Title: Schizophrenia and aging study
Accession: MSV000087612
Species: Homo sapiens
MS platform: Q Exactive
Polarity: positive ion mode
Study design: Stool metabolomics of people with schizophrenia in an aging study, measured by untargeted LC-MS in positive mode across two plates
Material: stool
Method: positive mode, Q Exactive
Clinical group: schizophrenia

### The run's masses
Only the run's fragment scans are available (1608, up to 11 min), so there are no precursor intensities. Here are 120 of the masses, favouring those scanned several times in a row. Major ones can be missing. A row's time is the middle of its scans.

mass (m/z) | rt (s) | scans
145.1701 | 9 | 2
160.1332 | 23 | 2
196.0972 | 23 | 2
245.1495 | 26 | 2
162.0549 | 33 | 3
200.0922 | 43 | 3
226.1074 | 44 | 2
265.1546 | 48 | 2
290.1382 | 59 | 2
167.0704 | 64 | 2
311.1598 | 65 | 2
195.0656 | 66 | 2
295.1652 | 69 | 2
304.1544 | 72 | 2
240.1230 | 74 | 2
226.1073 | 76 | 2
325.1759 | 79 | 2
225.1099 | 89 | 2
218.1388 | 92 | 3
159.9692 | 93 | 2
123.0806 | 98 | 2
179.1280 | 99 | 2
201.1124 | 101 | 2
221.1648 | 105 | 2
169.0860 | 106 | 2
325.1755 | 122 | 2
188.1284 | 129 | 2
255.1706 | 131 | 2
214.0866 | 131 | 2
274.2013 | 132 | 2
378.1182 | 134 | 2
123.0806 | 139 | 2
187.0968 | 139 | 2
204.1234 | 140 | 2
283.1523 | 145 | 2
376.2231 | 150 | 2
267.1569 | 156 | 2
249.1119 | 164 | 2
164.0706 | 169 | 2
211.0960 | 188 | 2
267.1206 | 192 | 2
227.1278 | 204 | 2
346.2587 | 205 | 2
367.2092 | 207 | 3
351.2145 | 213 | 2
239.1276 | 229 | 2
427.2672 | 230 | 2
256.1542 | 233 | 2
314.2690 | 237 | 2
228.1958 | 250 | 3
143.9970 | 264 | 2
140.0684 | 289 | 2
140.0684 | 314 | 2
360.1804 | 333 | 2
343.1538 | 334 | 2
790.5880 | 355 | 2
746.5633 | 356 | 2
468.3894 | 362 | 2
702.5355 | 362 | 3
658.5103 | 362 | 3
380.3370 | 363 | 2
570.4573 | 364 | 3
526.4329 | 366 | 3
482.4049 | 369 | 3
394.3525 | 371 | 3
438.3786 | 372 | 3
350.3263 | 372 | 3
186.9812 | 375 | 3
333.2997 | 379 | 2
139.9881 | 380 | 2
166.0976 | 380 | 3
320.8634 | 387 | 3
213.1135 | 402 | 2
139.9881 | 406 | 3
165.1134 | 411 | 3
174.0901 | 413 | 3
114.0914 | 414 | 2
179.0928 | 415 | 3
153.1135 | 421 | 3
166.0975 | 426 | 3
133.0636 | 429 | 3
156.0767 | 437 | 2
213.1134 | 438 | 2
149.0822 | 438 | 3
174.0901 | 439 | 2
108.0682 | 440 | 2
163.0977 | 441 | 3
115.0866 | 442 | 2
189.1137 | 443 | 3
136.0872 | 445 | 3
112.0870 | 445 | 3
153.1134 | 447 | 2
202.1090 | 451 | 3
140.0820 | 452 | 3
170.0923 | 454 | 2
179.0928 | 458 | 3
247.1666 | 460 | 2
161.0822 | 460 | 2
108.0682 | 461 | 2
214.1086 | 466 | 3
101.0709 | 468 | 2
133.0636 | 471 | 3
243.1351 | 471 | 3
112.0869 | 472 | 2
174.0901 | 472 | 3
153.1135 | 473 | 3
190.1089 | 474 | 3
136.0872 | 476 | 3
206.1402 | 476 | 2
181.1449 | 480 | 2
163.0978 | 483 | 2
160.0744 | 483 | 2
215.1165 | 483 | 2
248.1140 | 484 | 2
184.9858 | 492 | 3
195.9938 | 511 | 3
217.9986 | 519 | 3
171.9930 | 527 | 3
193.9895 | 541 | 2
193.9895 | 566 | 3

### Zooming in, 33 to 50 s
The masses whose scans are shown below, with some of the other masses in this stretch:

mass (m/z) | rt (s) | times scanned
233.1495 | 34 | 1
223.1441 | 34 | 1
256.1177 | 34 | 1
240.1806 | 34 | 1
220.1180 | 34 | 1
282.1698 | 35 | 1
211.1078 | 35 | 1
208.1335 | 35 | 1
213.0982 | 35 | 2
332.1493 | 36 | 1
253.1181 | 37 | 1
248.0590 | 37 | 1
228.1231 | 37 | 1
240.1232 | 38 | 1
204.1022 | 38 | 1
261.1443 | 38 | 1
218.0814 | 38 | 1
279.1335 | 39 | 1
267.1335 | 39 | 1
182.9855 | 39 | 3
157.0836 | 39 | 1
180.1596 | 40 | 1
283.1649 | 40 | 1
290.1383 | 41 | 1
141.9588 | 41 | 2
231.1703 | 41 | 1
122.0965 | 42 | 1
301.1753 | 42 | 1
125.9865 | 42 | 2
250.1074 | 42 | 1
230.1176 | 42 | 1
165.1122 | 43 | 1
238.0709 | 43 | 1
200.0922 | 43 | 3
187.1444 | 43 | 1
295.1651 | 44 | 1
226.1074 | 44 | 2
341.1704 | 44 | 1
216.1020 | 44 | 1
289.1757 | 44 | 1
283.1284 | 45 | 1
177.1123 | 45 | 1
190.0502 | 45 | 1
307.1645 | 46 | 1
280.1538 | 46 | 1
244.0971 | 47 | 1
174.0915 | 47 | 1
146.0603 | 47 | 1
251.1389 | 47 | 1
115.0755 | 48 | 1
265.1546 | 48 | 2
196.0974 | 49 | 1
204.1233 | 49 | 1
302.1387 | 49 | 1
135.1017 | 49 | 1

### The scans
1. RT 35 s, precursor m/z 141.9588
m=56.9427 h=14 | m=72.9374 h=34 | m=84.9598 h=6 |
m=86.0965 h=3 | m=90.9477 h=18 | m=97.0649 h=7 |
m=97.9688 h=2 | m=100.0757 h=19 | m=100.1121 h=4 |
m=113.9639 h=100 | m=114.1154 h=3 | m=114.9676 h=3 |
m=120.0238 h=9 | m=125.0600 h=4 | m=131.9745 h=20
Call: Likely inorganic or metal-containing ion.

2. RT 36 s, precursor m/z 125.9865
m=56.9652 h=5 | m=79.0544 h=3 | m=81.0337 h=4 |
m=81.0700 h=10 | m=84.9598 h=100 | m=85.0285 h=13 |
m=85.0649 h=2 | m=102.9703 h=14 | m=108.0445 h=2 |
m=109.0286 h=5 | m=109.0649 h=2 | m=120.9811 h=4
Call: Probably not a sample metabolite as such: calcium adduct ion, CaC3H4NO2+.

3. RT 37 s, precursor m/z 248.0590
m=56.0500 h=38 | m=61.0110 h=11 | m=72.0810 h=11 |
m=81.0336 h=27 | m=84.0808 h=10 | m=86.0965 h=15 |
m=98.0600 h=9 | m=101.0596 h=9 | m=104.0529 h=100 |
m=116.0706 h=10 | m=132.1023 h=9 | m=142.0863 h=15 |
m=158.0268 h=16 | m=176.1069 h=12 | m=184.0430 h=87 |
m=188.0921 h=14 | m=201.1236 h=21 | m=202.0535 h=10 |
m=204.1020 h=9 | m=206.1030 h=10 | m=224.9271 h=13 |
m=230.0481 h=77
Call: Mass differences fit H2O to 230.0481, CH2O2 + H2O to 184.0430. Fragment formulas: 230.0481 C9H12NO4S+, 184.0430 C8H10NO2S+, 158.0268 C6H8NO2S+, 104.0529 C4H10NS+, 81.0336 C5H5O+, 56.0500 C3H6N+. Likely formula C9H13NO5S ([M+H]+, ion C9H14NO5S+).
Structure candidates for C9H13NO5S [M+H]+, most likely first:
  0.33 CSCCC(NC(=O)C=CC(=O)O)C(=O)O
  0.04 C=C(C(=O)O)C(=O)NC(CCSC)C(=O)O (in silico)
  0.63 other

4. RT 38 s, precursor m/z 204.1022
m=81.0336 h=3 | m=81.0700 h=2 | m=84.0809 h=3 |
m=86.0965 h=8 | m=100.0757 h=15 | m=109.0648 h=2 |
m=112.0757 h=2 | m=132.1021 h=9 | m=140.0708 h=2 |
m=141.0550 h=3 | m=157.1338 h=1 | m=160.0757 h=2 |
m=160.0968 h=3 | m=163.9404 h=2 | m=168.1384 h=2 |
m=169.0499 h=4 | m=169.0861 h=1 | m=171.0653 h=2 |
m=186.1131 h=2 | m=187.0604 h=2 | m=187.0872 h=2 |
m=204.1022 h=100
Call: Best ion formula, uncertain: C12H14NO2+. This scan alone may not settle the call.

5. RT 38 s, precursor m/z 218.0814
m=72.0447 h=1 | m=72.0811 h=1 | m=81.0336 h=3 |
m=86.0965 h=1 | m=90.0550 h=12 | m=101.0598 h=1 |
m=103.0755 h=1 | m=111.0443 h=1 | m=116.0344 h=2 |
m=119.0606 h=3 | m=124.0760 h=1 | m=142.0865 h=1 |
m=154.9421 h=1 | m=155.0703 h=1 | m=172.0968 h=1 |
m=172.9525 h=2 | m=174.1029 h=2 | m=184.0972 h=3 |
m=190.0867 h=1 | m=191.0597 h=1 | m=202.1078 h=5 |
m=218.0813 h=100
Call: Best ion formula, uncertain: C12H12NO3+. This scan alone may not settle the call.

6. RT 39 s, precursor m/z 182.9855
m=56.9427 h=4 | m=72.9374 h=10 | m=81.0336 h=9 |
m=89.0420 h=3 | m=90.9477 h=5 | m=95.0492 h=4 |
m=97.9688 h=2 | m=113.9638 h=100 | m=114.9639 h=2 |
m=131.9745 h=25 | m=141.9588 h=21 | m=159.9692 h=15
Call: Likely inorganic or metal-containing ion.

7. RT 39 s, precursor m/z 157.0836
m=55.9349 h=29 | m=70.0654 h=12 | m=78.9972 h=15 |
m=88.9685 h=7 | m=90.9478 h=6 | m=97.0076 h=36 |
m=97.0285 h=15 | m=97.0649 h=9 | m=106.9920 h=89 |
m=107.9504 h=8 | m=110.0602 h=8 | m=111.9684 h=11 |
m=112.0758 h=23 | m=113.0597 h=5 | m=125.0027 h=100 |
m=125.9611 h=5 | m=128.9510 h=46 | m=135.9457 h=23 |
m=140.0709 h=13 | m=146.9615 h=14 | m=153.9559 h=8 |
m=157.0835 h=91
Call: Small ions: 113.0597 C6H9O2+, 112.0758 C6H10NO+, 110.0602 C6H8NO+, 97.0285 C5H5O2+.

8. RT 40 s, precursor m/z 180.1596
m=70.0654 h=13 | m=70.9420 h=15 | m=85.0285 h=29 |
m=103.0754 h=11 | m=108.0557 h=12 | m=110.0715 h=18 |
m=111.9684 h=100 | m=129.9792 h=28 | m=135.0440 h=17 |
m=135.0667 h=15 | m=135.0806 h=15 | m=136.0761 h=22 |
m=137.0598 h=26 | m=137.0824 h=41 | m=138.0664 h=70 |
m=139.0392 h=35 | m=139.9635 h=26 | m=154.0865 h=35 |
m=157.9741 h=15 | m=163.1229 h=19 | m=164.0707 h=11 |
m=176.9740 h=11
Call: Likely inorganic or metal-containing ion. This scan alone may not settle the call.

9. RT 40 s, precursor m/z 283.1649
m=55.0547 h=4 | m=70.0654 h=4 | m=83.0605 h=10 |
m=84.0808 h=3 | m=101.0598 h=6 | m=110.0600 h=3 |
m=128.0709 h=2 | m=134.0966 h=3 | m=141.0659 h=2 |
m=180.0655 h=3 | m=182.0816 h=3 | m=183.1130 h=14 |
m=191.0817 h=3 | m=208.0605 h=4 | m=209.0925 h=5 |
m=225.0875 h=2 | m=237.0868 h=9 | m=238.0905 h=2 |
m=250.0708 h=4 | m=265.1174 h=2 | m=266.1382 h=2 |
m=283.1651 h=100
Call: Mass differences fit NH3 to 266.1382. Best ion formula, uncertain: C14H23N2O4+. This ion alone may not settle the call.

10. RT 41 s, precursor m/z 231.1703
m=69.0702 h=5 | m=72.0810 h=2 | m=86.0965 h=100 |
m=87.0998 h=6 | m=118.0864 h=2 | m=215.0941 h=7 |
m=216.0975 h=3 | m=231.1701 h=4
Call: Fragment formulas: 86.0965 C5H12N+, 69.0702 C5H9+. [M+H]+ of C11H22N2O3; a weak lead is H-Ile-Val-OH, CCC(C)C(N)C(=O)NC(C(=O)O)C(C)C or something close to it. Likely class: Carboxylic acids and derivatives.

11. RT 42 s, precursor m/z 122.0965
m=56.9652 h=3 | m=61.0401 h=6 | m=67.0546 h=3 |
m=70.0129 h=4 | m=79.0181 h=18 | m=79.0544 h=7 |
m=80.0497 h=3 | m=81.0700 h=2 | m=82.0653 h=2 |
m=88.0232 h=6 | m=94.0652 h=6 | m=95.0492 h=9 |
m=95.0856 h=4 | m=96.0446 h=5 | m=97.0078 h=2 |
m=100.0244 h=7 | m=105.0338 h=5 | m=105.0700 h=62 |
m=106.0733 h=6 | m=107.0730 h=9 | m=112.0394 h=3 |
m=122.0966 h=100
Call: Assigned ions: 105.0700 C8H9+, 94.0652 C6H8N+, 79.0544 C6H7+. Ion formula C8H12N+; adduct and structure open.

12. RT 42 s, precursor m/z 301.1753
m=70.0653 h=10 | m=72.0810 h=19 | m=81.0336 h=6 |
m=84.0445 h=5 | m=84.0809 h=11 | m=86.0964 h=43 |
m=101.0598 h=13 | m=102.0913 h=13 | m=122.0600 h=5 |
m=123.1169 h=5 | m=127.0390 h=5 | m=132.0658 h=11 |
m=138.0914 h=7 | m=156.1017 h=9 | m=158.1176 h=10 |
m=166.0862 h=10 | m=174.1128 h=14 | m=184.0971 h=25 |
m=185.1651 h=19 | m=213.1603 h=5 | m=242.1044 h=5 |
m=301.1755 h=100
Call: Assigned ions: 185.1651 C10H21N2O+, 184.0971 C9H14NO3+, 174.1128 C8H16NO3+, 101.0598 C5H9O2+, 86.0964 C5H12N+, 72.0810 C4H10N+. Ion formula C14H25N2O5+; adduct and structure open.

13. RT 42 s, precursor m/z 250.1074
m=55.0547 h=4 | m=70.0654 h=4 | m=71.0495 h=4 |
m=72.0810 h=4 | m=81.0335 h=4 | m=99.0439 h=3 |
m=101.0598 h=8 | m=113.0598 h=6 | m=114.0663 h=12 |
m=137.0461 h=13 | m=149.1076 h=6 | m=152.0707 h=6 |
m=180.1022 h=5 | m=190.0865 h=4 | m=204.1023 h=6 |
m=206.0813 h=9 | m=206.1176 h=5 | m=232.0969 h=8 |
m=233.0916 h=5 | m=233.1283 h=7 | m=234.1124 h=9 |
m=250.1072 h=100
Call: Mass differences fit H2O to 232.0969, CO2 to 206.1176, CH2O2 to 204.1023, C2H4O2 to 190.0865. Assigned product ions: 232.0969 C13H14NO3+, 206.0813 C11H12NO3+. Best ion formula, uncertain: C13H16NO4+.

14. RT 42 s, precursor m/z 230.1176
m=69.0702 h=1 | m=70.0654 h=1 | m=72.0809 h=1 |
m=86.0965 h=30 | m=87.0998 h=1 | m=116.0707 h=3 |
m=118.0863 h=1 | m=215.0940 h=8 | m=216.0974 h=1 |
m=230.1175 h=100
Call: Likely formula C14H15NO2 ([M+H]+, ion C14H16NO2+).

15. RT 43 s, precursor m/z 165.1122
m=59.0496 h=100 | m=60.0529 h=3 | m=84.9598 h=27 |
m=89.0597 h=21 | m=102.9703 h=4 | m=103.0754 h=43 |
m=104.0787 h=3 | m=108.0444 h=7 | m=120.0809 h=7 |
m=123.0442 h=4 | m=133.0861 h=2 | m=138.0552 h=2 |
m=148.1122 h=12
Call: Assigned product ions: 103.0754 C5H11O2+, 89.0597 C4H9O2+, 59.0496 C3H7O+. Likely Triethylene glycol monomethyl ether, COCCOCCOCCO (C7H16O4, [M+H]+). Likely class: Organooxygen compounds.
Structure candidates for C7H16O4 [M+H]+, most likely first:
  0.70 Triethylene glycol monomethyl ether, COCCOCCOCCO
  0.04 1-[1-(1-methoxyethoxy)ethoxy]ethanol, COC(C)OC(C)OC(C)O
  0.26 other

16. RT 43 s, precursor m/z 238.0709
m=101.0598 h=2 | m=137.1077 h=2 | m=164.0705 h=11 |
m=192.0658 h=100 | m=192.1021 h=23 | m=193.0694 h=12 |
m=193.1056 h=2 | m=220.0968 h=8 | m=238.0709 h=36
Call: Assigned product ions: 192.0658 C10H10NO3+, 164.0705 C9H10NO2+. Likely formula C11H11NO5 ([M+H]+, ion C11H12NO5+).

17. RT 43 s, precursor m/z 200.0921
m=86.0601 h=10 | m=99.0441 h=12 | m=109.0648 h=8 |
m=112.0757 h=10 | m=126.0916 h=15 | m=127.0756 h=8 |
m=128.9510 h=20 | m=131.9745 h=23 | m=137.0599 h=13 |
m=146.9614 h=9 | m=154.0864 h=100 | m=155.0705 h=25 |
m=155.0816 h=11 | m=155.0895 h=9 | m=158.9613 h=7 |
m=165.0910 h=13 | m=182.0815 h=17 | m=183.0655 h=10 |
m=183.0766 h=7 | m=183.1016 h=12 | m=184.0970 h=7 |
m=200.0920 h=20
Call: Mass differences fit H2O to 182.0815, CH3NO to 155.0705, CH2O2 to 154.0864, C2H2O3 to 126.0916. Ion formula C9H14NO4+; adduct and structure open. This scan alone may not settle the call.

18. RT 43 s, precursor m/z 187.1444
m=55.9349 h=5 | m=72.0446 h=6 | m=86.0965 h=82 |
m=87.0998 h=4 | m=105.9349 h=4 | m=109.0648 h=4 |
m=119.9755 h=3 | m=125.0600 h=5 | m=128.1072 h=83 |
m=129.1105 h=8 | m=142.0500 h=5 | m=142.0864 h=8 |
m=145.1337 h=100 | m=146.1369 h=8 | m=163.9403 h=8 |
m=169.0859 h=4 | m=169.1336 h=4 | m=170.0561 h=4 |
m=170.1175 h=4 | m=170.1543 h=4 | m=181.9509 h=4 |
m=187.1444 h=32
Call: Assigned ions: 145.1337 C7H17N2O+, 128.1072 C7H14NO+, 86.0965 C5H12N+. Level 2: N-(5-acetamidopentyl)acetamide | C9H18N2O2 | [M+H]+ | CC(=O)NCCCCCNC(C)=O

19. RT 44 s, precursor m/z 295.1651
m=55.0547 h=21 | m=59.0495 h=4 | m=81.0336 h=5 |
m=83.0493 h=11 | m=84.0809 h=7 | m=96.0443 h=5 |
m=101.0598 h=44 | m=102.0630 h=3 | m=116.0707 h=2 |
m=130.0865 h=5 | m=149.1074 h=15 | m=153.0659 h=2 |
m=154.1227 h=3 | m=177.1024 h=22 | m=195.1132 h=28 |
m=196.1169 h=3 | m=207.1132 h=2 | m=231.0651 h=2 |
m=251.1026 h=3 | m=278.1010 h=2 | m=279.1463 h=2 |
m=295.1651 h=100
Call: Ion formula C15H23N2O4+; adduct and structure open.

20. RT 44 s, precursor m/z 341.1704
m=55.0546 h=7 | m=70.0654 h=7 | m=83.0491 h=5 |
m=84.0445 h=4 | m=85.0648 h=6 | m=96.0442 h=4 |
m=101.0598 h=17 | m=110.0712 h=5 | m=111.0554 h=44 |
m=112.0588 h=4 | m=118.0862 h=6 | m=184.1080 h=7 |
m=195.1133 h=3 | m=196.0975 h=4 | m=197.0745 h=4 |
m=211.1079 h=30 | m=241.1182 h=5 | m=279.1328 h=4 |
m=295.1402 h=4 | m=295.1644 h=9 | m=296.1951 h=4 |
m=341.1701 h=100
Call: Mass differences fit CH2O2 to 295.1644. Best ion formula, uncertain: C16H25N2O6+. This ion alone may not settle the call.

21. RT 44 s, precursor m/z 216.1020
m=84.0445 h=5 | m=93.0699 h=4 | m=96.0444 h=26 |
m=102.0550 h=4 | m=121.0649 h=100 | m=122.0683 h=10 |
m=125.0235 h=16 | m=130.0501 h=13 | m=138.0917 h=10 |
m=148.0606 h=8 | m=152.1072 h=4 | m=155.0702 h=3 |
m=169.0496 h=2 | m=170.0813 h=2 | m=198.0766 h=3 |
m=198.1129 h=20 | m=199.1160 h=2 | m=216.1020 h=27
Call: Fragment formulas: 121.0649 C8H9O+, 96.0444 C5H6NO+, 93.0699 C7H9+, 84.0445 C4H6NO+. Best ion formula, uncertain: C13H14NO2+.

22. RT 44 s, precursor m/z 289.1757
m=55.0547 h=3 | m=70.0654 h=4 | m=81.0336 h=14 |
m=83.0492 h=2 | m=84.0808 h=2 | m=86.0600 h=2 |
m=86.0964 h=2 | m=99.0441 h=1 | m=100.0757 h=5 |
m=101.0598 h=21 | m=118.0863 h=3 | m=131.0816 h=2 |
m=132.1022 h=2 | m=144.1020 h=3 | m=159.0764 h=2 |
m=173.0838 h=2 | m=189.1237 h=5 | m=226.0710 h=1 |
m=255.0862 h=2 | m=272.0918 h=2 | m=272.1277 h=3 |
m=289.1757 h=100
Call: Ion formula C13H25N2O5+; adduct and structure open.

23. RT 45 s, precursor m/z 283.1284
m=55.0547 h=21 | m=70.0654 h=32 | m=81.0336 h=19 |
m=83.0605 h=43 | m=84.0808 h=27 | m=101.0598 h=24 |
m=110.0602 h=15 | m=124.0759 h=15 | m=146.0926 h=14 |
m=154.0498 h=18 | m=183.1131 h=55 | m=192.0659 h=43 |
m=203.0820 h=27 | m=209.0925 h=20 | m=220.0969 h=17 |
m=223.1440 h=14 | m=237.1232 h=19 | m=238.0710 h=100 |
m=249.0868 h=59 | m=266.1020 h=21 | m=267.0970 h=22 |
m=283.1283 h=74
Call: Assigned product ions: 249.0868 C12H13N2O4+, 238.0710 C11H12NO5+. Ion formula C13H19N2O5+; adduct and structure open.

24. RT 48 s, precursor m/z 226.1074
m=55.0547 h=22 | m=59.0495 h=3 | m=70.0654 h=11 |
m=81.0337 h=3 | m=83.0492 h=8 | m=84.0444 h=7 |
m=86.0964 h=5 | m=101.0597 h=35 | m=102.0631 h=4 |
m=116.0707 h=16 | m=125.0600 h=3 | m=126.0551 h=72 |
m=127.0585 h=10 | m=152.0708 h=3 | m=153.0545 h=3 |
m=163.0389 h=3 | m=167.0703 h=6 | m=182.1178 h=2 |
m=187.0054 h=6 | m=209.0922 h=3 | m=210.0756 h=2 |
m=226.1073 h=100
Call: Fragment formulas: 126.0551 C6H8NO2+, 116.0707 C5H10NO2+, 101.0597 C5H9O2+, 55.0547 C4H7+. Likely formula C11H15NO4 ([M+H]+, ion C11H16NO4+).
Structure candidates for C11H15NO4 [M+H]+, most likely first:
  0.09 5-(3-hydroxy-2-methyl-4-oxo-1-pyridinyl)pentanoic acid, Cc1c(O)c(=O)ccn1CCCCC(=O)O
  0.05 Cc1cc(O)cc(=O)n1CCCCC(=O)O (in silico)
  0.86 other

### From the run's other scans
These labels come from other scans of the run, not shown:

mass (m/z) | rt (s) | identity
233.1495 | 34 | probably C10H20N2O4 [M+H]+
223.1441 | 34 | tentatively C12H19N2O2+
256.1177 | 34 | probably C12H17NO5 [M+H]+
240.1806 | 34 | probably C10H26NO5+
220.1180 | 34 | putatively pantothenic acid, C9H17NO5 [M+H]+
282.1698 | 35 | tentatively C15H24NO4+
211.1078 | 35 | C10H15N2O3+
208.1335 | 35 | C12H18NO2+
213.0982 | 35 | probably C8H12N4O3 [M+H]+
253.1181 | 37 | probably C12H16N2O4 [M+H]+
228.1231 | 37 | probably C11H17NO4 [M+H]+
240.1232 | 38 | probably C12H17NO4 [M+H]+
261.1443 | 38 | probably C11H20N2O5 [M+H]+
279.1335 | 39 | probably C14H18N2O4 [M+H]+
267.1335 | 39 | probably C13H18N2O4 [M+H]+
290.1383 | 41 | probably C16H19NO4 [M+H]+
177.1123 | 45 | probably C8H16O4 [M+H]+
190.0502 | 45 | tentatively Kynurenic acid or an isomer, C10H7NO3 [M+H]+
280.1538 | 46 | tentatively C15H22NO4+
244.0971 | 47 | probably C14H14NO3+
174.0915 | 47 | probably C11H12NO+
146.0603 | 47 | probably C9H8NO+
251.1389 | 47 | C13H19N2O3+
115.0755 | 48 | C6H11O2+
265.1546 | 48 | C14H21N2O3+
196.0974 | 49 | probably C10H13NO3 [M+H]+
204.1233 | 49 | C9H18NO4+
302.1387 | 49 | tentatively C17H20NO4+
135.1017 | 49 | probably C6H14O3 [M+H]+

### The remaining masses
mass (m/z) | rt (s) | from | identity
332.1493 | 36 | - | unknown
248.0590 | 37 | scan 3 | probably C9H13NO5S [M+H]+
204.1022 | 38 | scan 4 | tentatively C12H14NO2+
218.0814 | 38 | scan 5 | tentatively C12H12NO3+
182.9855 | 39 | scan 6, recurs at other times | probably an inorganic or metal-containing ion (perhaps background, or a peak's tail)
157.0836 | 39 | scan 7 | unknown
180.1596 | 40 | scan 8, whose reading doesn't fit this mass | unknown
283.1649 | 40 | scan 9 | tentatively C14H23N2O4+
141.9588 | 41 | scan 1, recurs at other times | probably an inorganic or metal-containing ion (perhaps background, or a peak's tail)
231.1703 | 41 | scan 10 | tentatively H-Ile-Val-OH or an isomer, C11H22N2O3 [M+H]+
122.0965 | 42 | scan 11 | C8H12N+
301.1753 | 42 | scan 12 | C14H25N2O5+
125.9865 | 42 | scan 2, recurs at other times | probably a calcium adduct ion (perhaps background, or a peak's tail)
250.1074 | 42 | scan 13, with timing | probably [M+H-NH3]+ of the molecule that gives 267.1335 (C13H18N2O4)
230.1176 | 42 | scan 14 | probably C14H15NO2 [M+H]+
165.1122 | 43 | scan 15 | likely Triethylene glycol monomethyl ether, C7H16O4 [M+H]+, usually a lab contaminant
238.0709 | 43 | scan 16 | probably C11H11NO5 [M+H]+
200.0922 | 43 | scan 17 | probably C9H14NO4+
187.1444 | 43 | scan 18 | putatively N-(5-acetamidopentyl)acetamide, C9H18N2O2 [M+H]+
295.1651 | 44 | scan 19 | C15H23N2O4+
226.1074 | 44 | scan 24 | probably C11H15NO4 [M+H]+
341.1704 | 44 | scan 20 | tentatively C16H25N2O6+
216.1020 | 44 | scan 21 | tentatively C13H14NO2+
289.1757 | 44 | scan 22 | C13H25N2O5+
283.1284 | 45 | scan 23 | C13H19N2O5+
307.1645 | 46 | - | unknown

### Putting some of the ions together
- At 39 s, 2 masses probably come from one molecule, C13H18N2O4: 267.1335 [M+H]+ and 250.1074 [M+H-NH3]+.